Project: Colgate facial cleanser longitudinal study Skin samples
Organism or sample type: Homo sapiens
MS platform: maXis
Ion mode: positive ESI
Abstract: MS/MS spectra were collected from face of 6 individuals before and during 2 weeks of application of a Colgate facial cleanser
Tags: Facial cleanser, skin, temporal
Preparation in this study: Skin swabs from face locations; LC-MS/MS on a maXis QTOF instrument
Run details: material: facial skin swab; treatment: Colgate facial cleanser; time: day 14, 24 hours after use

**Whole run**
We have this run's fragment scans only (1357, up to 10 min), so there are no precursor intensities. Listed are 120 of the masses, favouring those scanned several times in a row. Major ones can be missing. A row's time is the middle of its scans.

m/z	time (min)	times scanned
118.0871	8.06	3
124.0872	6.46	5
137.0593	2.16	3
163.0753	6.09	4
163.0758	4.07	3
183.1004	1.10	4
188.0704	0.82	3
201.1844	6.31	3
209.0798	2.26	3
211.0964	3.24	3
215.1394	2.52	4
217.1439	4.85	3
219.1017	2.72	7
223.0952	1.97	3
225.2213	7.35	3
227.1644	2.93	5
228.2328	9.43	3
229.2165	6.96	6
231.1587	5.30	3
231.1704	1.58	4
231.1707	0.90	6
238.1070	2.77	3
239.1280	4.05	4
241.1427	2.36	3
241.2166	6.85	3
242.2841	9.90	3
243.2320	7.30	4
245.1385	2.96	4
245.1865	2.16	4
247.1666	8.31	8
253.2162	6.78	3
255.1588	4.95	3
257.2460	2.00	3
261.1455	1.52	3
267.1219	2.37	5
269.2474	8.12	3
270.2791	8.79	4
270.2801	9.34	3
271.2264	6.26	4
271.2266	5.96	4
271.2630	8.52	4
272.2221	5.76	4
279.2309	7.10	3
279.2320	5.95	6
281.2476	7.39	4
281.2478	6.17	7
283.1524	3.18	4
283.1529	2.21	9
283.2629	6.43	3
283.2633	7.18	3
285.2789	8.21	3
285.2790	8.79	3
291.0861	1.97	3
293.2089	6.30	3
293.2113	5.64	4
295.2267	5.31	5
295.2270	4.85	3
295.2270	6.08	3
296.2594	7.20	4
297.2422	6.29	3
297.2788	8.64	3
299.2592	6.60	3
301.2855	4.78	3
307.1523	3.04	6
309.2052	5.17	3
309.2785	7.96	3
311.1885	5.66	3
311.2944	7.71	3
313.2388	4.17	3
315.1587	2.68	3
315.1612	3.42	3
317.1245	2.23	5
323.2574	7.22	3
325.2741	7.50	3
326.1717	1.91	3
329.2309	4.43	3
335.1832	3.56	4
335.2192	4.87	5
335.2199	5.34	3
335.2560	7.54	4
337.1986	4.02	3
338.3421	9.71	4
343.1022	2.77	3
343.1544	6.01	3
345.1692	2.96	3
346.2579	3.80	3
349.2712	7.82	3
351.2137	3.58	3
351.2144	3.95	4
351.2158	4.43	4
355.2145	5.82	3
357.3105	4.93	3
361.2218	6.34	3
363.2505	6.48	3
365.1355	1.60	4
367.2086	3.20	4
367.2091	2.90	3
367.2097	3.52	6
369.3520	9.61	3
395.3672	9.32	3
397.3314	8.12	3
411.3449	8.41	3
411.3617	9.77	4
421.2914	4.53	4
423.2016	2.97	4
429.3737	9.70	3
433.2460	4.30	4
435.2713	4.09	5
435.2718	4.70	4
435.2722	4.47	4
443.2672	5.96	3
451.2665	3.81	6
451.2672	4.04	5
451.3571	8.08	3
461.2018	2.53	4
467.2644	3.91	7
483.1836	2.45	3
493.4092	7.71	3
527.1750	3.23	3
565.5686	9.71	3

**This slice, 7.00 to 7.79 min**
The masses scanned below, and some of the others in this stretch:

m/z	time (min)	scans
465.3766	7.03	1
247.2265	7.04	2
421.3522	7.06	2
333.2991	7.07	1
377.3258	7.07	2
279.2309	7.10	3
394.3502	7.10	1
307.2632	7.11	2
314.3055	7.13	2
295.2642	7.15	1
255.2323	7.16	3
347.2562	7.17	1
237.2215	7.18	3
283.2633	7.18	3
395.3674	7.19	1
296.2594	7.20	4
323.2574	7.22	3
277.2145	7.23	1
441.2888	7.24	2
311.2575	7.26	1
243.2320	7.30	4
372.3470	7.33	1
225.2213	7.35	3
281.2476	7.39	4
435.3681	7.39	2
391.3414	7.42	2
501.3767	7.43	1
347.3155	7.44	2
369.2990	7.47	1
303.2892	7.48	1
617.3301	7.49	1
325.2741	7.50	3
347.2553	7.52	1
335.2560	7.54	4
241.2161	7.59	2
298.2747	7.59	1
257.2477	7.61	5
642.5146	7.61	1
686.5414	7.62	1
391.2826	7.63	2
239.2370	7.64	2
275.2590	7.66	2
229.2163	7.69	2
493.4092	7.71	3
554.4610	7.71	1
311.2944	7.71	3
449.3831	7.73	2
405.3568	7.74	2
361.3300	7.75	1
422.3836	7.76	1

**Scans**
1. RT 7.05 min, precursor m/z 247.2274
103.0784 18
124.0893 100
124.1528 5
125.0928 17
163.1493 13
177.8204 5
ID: Ion formula probably C14H31O3+. A better scan would help confirm this.

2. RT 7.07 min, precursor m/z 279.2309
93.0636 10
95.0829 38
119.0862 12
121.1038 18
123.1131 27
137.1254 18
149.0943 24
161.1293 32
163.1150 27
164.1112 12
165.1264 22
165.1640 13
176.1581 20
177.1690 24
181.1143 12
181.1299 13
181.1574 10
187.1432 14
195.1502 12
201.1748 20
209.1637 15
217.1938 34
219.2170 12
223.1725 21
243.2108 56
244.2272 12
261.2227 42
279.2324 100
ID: Losses from the precursor: H2O to 261.2227, 2 H2O to 243.2108. Fragment formulas: 261.2227 C18H29O+, 243.2108 C18H27+, 217.1938 C16H25+, 165.1264 C11H17O+. Composition C18H31O2+; not identified further. Some main peaks are unassigned, so the spectrum may be mixed.

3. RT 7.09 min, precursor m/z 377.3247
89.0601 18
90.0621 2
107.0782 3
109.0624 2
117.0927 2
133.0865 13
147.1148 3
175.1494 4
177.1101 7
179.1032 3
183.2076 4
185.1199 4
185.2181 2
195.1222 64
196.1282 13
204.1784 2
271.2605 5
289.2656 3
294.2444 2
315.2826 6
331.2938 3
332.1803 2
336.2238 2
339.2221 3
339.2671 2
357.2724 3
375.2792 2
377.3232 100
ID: C21H45O5+; most likely C21H44O5 as [M+H]+. No structure assigned. A better scan would help confirm this. (p = 0.90).
Structure candidates for C21H44O5 [M+H]+, most likely first: 2-[2-[2-(2-tridecoxyethoxy)ethoxy]ethoxy]ethanol, CCCCCCCCCCCCCOCCOCCOCCOCCO 0.30 | 1-[2-[2-[2-(2-pentoxyethoxy)ethoxy]ethoxy]ethoxy]octane, CCCCCCCCOCCOCCOCCOCCOCCCCC 0.04 | 1-[2-[2-[2-(2-hexoxyethoxy)ethoxy]ethoxy]ethoxy]heptane, CCCCCCCOCCOCCOCCOCCOCCCCCC 0.04 | 2-[2-[2-(2-tridecan-6-yloxyethoxy)ethoxy]ethoxy]ethanol, CCCCCCCC(CCCCC)OCCOCCOCCOCCO 0.03 | none of these 0.59

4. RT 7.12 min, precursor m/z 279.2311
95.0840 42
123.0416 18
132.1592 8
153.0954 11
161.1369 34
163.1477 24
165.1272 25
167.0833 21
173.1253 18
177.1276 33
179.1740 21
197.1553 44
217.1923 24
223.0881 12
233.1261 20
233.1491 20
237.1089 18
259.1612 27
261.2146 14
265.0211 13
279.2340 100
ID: Assigned ions: 197.1553 C12H21O2+, 177.1276 C12H17O+. C18H31O2+; most likely C18H30O2 as [M+H]+. No structure assigned.

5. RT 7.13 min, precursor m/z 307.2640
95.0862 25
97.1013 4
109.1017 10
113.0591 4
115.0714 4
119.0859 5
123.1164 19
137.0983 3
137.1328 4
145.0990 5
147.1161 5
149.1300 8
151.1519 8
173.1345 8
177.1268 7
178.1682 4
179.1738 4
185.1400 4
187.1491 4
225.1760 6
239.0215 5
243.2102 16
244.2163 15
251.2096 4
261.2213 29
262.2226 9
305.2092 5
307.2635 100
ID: Losses from the precursor: C2H6O to 261.2213. Fragments: 261.2213 C18H29O+, 243.2102 C18H27+, 177.1268 C12H17O+, 123.1164 C9H15+, 109.1017 C8H13+, 95.0862 C7H11+. Tentatively the lipid FA 18:3 ethyl ester (C20H34O2, [M+H]+). (p = 0.58)

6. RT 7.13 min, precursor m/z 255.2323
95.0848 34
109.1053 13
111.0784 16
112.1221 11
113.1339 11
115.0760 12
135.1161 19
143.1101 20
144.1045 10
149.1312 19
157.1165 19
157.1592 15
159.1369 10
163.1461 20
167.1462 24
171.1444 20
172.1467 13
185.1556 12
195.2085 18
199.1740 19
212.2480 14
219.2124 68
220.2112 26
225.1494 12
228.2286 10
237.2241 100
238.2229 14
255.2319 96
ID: Losses from the precursor: 2 H2O to 219.2124. Fragment formulas: 219.2124 C16H27+, 135.1161 C10H15+, 95.0848 C7H11+. Composition C16H31O2+; not identified further.

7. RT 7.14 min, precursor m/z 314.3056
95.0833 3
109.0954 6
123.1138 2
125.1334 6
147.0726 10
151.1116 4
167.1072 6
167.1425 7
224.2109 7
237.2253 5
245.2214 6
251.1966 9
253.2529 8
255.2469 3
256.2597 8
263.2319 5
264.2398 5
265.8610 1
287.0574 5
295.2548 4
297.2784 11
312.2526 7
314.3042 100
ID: Losses from the precursor: NH3 to 297.2784. Assigned ions: 297.2784 C19H37O2+, 253.2529 C17H33O+. Ion formula probably C19H40NO2+.

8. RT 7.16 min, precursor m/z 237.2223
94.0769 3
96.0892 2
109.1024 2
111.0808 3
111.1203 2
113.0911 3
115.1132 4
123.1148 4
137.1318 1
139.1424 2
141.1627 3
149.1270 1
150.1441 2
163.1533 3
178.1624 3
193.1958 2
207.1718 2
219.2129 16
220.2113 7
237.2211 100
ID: Losses from the precursor: H2O to 219.2129. Composition C16H29O+; not identified further. A better scan would help confirm this.

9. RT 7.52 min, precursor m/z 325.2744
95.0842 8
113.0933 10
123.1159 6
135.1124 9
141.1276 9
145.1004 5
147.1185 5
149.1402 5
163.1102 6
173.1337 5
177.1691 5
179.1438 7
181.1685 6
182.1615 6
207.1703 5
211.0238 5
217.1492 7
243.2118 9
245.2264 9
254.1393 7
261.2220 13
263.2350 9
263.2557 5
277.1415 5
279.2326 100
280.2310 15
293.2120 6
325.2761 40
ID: Losses from the precursor: C2H6O to 279.2326. Peaks explained: 279.2326 C18H31O2+, 261.2220 C18H29O+, 141.1276 C9H17O+. C20H37O3+; most likely C20H36O3 as [M+H]+. No structure assigned. (p = 0.76)

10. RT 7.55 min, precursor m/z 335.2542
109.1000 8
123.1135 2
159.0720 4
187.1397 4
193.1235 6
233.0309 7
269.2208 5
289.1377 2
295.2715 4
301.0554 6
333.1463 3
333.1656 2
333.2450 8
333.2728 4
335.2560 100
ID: Ion formula probably C19H36NaO3+. Another ion of the same compound would help confirm this.

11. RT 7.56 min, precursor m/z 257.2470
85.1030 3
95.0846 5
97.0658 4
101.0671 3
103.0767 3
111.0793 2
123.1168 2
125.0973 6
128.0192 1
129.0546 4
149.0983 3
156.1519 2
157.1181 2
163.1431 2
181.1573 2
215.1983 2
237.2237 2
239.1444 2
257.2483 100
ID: Assigned ions: 125.0973 C8H13O+, 103.0767 C5H11O2+, 97.0658 C6H9O+, 95.0846 C7H11+. C16H33O2+; most likely C16H32O2 as [M+H]+. No structure assigned.

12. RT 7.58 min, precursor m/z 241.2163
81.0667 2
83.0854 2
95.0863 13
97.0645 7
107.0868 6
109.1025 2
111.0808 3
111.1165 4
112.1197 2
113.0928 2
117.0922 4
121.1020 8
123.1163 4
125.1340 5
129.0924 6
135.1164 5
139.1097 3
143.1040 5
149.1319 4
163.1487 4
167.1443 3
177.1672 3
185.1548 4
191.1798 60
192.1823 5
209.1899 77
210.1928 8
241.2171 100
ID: Losses from the precursor: CH4O to 209.1899. Fragment formulas: 209.1899 C14H25O+, 191.1798 C14H23+. Tentatively the lipid FA 14:1 methyl ester (C15H28O2, [M+H]+). (p = 0.51)

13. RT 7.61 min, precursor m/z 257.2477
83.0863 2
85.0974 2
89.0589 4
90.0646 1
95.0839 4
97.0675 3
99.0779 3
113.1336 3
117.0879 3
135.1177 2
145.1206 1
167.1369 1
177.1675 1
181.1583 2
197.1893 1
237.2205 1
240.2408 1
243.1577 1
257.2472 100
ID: Assigned ions: 197.1893 C13H25O+, 135.1177 C10H15+, 113.1336 C8H17+, 83.0863 C6H11+. C16H33O2+; most likely C16H32O2 as [M+H]+. No structure assigned.

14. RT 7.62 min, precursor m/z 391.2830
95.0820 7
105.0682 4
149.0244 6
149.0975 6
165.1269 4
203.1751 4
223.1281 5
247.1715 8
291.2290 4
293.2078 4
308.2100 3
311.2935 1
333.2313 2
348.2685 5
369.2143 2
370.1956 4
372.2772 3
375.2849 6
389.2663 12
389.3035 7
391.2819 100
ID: Ion formula probably C24H39O4+. A better scan would help confirm this.

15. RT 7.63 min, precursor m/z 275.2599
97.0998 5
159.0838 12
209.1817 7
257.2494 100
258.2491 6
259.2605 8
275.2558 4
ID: Losses from the precursor: H2O to 257.2494. Ion formula probably C16H35O3+. A better scan would help confirm this. (p = 0.66)

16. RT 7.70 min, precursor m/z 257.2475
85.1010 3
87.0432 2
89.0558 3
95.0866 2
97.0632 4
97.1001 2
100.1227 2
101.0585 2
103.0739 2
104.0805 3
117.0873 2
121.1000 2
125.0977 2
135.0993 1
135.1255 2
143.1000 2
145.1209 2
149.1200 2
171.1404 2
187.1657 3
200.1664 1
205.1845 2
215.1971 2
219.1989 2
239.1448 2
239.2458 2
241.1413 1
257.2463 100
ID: Peaks explained: 121.1000 C9H13+, 97.1001 C7H13+, 87.0432 C4H7O2+, 85.1010 C6H13+. Ion formula probably C16H33O2+.

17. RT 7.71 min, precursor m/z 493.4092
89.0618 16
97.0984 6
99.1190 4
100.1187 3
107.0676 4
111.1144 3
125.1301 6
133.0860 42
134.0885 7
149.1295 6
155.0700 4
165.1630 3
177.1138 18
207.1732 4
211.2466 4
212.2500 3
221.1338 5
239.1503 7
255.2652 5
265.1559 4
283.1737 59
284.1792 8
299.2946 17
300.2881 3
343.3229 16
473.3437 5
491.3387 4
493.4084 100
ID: Ion formula probably C27H57O7+. A better scan would help confirm this. (p = 0.76).
Structure candidates for C27H56O7 [M+H]+, most likely first: CCCCCCCCCCCCCCCOCCOCCOCCOCCOCCOCCO 0.13 | none of these 0.87

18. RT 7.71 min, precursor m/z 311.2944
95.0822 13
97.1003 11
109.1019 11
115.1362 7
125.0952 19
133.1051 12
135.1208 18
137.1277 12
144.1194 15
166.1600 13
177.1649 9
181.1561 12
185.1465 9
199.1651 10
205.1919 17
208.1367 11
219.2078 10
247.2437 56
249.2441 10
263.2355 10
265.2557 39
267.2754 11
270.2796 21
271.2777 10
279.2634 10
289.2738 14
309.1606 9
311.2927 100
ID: Assigned ions: 247.2437 C18H31+, 125.0952 C8H13O+, 97.1003 C7H13+. C20H39O2+; most likely C20H38O2 as [M+H]+. No structure assigned. Some main peaks are unassigned, so the spectrum may be mixed.

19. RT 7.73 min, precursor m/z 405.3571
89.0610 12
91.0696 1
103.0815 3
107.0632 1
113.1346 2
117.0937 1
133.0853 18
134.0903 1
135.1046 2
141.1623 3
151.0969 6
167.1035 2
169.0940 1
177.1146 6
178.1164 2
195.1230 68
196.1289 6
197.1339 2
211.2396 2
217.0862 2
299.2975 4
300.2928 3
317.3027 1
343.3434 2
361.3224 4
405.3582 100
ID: C23H49O5+; most likely C23H48O5 as [M+H]+. No structure assigned. A better scan would help confirm this. (p = 0.81).
Structure candidates for C23H48O5 [M+H]+, most likely first: 2-[2-[2-(2-pentadecoxyethoxy)ethoxy]ethoxy]ethanol, CCCCCCCCCCCCCCCOCCOCCOCCOCCO 0.29 | 2-[2-[2-(4-tridecoxybutoxy)ethoxy]ethoxy]ethanol, CCCCCCCCCCCCCOCCCCOCCOCCOCCO 0.03 | none of these 0.68

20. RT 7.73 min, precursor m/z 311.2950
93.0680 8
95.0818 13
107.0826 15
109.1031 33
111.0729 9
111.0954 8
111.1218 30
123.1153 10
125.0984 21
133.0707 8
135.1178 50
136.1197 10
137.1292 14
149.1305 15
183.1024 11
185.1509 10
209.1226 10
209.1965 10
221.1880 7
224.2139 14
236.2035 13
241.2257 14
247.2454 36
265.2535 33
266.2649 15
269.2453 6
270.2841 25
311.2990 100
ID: Losses from the precursor: C2H6O to 265.2535. No confident formula. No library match.

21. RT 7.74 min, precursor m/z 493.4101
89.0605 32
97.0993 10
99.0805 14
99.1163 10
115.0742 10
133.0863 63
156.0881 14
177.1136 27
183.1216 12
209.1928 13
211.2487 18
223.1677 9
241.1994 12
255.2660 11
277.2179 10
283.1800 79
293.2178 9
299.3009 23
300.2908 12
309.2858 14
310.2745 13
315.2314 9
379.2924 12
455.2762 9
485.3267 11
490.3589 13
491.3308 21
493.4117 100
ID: Ion formula probably C27H57O7+. A better scan would help confirm this.

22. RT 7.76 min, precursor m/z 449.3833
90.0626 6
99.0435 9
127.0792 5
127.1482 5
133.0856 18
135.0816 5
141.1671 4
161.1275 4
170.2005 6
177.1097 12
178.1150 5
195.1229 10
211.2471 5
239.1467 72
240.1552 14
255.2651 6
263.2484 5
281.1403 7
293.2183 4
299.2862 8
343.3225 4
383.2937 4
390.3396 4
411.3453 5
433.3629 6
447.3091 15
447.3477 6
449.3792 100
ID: Low-mass fragments fit 135.0816 C9H11O+, 127.1482 C9H19+. No confident formula. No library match.

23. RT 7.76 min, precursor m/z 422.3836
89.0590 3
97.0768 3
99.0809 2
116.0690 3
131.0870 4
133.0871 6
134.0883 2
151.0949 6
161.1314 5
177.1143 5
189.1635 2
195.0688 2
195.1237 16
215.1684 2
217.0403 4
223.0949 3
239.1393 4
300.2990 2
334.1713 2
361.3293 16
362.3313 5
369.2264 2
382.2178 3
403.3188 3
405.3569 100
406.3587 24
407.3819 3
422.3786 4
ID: Comes out with scan 19, and the two masses fit one molecule, C23H48O5, as [M+H]+ there and [M+NH4]+ here. Losses from the precursor: NH3 to 405.3569. Tentatively 2-[2-[2-(2-pentadecoxyethoxy)ethoxy]ethoxy]ethanol, CCCCCCCCCCCCCCCOCCOCCOCCOCCO or a related isomer (C23H48O5, [M+NH4]+). (p = 0.61) Likely class: Organooxygen compounds.

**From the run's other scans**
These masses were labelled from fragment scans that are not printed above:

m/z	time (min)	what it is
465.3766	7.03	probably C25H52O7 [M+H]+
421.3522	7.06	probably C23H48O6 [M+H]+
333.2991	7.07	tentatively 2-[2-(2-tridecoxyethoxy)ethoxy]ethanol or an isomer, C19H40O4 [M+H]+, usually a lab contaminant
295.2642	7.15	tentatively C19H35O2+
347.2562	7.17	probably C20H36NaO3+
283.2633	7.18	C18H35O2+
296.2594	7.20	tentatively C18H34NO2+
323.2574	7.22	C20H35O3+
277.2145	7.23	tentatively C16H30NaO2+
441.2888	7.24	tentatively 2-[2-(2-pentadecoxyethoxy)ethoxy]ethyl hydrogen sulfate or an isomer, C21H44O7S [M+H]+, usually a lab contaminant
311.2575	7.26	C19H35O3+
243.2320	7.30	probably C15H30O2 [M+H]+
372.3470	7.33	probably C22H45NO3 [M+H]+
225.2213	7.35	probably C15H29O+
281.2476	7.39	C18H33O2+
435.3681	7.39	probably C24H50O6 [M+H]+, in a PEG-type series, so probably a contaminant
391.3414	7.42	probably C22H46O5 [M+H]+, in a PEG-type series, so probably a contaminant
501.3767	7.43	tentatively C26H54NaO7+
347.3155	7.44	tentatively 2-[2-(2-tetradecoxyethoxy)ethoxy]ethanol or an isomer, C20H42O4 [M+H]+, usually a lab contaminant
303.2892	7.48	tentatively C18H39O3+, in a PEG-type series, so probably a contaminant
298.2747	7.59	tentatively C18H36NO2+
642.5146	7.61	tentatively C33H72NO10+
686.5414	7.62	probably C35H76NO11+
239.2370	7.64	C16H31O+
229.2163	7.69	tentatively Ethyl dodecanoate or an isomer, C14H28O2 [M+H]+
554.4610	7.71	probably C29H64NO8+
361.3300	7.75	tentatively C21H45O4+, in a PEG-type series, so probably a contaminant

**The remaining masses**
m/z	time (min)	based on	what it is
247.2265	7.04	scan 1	tentatively C14H31O3+
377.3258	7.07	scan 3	probably C21H44O5 [M+H]+
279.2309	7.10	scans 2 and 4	probably C18H30O2 [M+H]+
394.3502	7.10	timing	probably [M+NH4]+ of the molecule that gives 377.3258 (C21H44O5)
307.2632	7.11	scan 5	tentatively FA 18:3 ethyl ester, C20H34O2 [M+H]+
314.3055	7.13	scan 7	tentatively C19H40NO2+
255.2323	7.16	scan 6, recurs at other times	probably C16H31O2+ (perhaps background, or a peak's tail)
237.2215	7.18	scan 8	probably C16H29O+
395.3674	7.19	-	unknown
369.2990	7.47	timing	probably [M+Na]+ of the molecule that gives 347.3155 (tentatively 2-[2-(2-tetradecoxyethoxy)ethoxy]ethanol or an isomer), usually a lab contaminant
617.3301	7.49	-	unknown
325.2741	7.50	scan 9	probably C20H36O3 [M+H]+
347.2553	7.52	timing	probably [M+Na]+ of the molecule that gives 325.2741 (C20H36O3)
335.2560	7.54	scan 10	tentatively C19H36NaO3+
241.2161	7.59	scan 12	tentatively FA 14:1 methyl ester, C15H28O2 [M+H]+
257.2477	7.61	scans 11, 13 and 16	probably C16H32O2 [M+H]+
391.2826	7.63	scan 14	tentatively C24H39O4+
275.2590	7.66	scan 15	tentatively C16H35O3+
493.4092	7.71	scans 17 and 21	tentatively C27H57O7+, in a PEG-type series, so probably a contaminant
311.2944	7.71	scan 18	probably C20H38O2 [M+H]+ (the spectrum may be mixed)
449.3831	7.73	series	likely a PEG-type polymer or detergent, in a series with steps of C2H4O
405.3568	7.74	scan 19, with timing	probably [M+H]+ of the molecule that gives 422.3836 (C23H48O5), usually a lab contaminant
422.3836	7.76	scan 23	tentatively 2-[2-[2-(2-pentadecoxyethoxy)ethoxy]ethoxy]ethanol or an isomer, C23H48O5 [M+NH4]+, usually a lab contaminant

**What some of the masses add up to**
- At 7.07 min, 2 masses probably come from one molecule, C21H44O5: 377.3258 [M+H]+ and 394.3502 [M+NH4]+.
- At 7.44 min, 2 masses probably come from one molecule, tentatively 2-[2-(2-tetradecoxyethoxy)ethoxy]ethanol or an isomer (C20H42O4), usually a lab contaminant: 347.3155 [M+H]+ and 369.2990 [M+Na]+.
- At 7.50 min, 2 masses probably come from one molecule, C20H36O3: 325.2741 [M+H]+ and 347.2553 [M+Na]+.
- At 7.76 min, 2 masses probably come from one molecule, tentatively 2-[2-[2-(2-pentadecoxyethoxy)ethoxy]ethoxy]ethanol or an isomer (C23H48O5), usually a lab contaminant: 422.3836 [M+NH4]+ and 405.3568 [M+H]+.